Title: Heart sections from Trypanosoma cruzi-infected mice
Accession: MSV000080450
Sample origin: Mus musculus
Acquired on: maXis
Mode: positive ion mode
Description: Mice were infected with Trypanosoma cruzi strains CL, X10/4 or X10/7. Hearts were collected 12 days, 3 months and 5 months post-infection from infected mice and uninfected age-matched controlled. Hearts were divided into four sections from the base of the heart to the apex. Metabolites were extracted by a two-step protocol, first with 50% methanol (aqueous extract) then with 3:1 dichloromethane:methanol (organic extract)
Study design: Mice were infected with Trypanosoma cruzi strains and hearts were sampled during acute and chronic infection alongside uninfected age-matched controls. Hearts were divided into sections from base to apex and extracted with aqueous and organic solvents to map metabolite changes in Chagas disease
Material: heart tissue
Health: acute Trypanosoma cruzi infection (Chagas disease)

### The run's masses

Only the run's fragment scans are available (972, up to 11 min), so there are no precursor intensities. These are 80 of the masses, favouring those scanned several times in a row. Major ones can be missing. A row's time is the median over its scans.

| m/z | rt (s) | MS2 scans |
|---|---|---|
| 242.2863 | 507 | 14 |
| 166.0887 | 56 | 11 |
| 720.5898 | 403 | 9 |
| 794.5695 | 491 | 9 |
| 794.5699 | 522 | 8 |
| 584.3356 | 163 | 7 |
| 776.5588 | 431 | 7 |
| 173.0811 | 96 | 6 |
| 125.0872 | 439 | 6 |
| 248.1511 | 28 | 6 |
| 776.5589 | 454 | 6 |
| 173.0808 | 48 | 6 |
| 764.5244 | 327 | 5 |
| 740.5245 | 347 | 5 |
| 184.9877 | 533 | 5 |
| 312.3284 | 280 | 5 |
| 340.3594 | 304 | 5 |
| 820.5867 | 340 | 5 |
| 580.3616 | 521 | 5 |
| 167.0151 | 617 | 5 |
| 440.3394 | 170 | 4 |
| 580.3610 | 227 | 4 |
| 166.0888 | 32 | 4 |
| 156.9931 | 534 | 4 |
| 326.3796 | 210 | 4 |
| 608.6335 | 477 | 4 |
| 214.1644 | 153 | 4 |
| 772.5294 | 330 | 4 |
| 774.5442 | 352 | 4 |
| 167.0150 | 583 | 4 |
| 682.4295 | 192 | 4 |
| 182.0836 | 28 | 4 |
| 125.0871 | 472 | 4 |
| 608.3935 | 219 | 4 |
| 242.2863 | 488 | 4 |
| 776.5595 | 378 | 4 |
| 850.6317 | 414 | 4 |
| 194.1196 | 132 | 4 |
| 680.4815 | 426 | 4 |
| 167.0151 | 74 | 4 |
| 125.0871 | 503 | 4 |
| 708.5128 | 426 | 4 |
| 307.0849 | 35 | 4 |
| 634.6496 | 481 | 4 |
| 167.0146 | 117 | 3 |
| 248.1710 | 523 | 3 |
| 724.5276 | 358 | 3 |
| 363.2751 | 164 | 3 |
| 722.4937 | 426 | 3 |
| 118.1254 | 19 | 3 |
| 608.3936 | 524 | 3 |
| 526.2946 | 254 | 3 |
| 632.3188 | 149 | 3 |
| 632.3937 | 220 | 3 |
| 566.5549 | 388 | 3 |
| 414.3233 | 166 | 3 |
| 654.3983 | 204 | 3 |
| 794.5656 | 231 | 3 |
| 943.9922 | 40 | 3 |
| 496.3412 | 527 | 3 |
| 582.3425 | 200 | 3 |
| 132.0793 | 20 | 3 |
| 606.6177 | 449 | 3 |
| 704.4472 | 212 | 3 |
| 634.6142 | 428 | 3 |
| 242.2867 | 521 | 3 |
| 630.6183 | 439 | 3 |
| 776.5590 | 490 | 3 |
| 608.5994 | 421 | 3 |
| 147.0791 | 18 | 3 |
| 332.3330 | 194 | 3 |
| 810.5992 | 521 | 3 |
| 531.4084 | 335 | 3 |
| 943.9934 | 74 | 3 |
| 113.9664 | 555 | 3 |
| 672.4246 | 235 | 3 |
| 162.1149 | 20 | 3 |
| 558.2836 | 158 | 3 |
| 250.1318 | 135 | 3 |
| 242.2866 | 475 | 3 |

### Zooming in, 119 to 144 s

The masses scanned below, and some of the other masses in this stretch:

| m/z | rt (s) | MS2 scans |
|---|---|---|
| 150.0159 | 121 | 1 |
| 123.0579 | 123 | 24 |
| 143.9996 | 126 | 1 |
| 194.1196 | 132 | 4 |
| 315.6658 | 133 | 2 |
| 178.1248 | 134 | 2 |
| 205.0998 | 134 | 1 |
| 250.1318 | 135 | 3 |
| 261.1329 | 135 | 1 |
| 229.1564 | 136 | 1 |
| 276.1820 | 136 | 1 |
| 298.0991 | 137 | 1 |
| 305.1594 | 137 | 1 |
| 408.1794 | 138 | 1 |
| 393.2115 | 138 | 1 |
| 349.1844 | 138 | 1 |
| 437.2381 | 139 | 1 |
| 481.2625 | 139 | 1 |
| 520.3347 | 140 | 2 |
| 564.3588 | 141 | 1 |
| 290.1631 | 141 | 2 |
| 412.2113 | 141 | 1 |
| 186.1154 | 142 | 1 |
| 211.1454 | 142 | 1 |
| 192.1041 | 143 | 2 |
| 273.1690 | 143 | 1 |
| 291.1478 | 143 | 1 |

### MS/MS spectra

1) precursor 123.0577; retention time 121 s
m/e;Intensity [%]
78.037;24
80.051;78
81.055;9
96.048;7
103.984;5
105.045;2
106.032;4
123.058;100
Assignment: Neutral losses: HNCO to 80.051, CH3NO to 78.037. No confident formula. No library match.

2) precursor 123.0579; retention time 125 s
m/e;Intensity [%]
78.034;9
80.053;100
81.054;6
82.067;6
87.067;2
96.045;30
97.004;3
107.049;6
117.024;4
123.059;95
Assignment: Neutral losses: HNCO to 80.053. Fragments with one fitting formula: 96.045 C5H6NO+. No confident formula. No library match.

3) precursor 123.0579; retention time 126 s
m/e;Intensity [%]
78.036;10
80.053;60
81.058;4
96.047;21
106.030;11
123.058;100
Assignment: Neutral losses: HCN to 96.047, HNCO to 80.053, CH3NO to 78.036. No confident formula. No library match.

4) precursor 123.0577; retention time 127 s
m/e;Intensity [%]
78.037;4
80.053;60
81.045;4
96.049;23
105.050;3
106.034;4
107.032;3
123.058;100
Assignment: Neutral losses: HNCO to 80.053. Fragments with one fitting formula: 81.045 C4H5N2+. No confident formula. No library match.

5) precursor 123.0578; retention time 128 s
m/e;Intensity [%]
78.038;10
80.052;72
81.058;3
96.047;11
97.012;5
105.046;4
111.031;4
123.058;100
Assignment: Neutral losses: HCN to 96.047, HNCO to 80.052. No confident formula. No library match.

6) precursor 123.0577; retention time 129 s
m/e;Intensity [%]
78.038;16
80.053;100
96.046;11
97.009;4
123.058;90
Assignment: Ion formula probably C3H11N2OS+. May be an in-source fragment.

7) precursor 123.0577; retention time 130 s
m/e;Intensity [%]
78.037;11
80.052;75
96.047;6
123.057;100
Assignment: Ion formula probably C3H11N2OS+. May be an in-source fragment.

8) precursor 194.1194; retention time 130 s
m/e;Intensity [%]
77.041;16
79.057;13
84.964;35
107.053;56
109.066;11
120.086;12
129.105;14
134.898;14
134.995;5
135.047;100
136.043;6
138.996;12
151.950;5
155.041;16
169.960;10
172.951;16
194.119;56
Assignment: Ion formula probably C11H16NO2+. Much of the strong signal is not assigned to this ion.

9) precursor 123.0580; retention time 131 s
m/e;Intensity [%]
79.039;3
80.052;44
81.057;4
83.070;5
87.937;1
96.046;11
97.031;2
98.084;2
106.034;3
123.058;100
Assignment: Neutral losses: HNCO to 80.052. Fragments with one fitting formula: 96.046 C5H6NO+. No confident formula. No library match.

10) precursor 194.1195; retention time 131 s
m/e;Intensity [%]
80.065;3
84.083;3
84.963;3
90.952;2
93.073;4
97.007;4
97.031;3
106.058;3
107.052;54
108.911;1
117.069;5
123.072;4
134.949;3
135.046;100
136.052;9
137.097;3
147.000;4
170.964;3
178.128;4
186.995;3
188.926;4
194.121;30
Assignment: Ion formula C11H16NO2+; adduct and structure open. A better scan would help confirm this. Much of the strong signal is not assigned to this ion.

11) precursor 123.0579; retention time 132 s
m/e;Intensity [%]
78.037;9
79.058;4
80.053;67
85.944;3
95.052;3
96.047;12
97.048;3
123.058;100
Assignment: Neutral losses: HCN to 96.047, HNCO to 80.053, CH3NO to 78.037. No confident formula. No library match.

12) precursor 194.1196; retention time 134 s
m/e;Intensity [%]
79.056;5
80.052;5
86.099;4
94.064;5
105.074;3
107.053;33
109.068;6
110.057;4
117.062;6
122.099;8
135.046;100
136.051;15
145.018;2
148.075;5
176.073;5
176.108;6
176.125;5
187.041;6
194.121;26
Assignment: Ion formula probably C11H16NO2+. A better scan would help confirm this. Much of the strong signal is not assigned to this ion.

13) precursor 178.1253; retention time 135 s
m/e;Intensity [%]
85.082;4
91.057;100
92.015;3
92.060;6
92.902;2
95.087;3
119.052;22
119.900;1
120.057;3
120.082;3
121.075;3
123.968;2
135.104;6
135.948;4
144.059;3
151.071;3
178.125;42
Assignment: Neutral losses: C3H9N to 119.052. Tentative formulas, best first: C8H20NOS+, score 0.29. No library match.

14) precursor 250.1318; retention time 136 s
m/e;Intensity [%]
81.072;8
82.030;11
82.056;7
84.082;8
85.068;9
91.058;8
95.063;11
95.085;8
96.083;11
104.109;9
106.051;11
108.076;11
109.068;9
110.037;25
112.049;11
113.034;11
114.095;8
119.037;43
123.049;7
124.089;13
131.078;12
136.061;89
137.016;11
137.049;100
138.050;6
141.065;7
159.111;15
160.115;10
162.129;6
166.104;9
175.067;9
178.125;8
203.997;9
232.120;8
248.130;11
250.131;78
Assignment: Ion formula probably C11H16N5O2+. A better scan would help confirm this.
Annotated peaks:
- m/z 250.131 precursor
- m/z 232.120 C11H14N5O+ loss of H2O
- m/z 141.065 C6H9N2O2+
- m/z 136.061 C5H6N5+
- m/z 113.034 C4H5N2O2+
- m/z 95.085 C7H11+
- m/z 84.082 C5H10N+
- m/z 82.030 C4H4NO+

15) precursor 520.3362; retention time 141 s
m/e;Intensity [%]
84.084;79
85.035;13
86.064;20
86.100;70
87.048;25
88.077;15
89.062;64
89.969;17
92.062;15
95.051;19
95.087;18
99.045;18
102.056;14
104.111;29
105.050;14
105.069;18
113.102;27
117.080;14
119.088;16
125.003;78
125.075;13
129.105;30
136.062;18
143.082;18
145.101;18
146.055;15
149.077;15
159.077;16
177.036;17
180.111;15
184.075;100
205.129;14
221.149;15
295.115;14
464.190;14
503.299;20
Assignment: Fragments with one fitting formula: 145.101 C11H13+, 102.056 C4H8NO2+, 99.045 C5H7O2+, 95.087 C7H11+, 95.051 C6H7O+, 88.077 C4H10NO+. No confident formula. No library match.

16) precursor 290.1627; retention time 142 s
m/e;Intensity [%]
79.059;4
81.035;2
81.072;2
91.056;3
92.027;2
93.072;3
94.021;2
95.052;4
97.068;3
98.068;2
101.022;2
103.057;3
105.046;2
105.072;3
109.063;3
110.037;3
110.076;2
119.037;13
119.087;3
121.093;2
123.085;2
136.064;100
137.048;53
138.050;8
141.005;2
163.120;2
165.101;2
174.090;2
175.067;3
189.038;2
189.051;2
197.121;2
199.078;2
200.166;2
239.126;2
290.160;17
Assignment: Ion formula probably C14H20N5O2+.

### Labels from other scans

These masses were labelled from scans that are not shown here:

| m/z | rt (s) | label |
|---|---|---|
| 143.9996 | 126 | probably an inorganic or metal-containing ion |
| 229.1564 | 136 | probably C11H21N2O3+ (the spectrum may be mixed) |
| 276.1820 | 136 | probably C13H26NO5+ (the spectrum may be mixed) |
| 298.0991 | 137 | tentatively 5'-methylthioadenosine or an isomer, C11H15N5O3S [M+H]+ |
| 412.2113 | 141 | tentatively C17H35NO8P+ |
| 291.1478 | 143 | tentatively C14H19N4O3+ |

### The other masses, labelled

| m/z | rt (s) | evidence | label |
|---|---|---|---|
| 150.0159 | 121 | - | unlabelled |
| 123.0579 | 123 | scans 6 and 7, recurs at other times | tentatively C3H11N2OS+ (perhaps background, or a peak's tail) |
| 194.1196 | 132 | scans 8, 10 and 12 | tentatively C11H16NO2+ (the spectrum may be mixed) |
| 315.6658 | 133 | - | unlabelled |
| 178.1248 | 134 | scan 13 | unlabelled |
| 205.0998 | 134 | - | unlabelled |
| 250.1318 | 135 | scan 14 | tentatively C11H16N5O2+ |
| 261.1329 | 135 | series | probably a PEG-type polymer or detergent, one of a series 44.026 Da apart in neutral mass |
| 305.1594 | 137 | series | probably a PEG-type polymer or detergent, one of a series 44.026 Da apart in neutral mass |
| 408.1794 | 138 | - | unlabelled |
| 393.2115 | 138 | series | probably a PEG-type polymer or detergent, one of a series 44.026 Da apart in neutral mass |
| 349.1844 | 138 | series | probably a PEG-type polymer or detergent, one of a series 44.026 Da apart in neutral mass |
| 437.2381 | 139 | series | probably a PEG-type polymer or detergent, one of a series 44.026 Da apart in neutral mass |
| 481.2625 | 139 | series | probably a PEG-type polymer or detergent, one of a series 44.026 Da apart in neutral mass |
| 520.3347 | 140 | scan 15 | unlabelled |
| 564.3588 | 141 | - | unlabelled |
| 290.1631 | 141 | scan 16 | tentatively C14H20N5O2+ |
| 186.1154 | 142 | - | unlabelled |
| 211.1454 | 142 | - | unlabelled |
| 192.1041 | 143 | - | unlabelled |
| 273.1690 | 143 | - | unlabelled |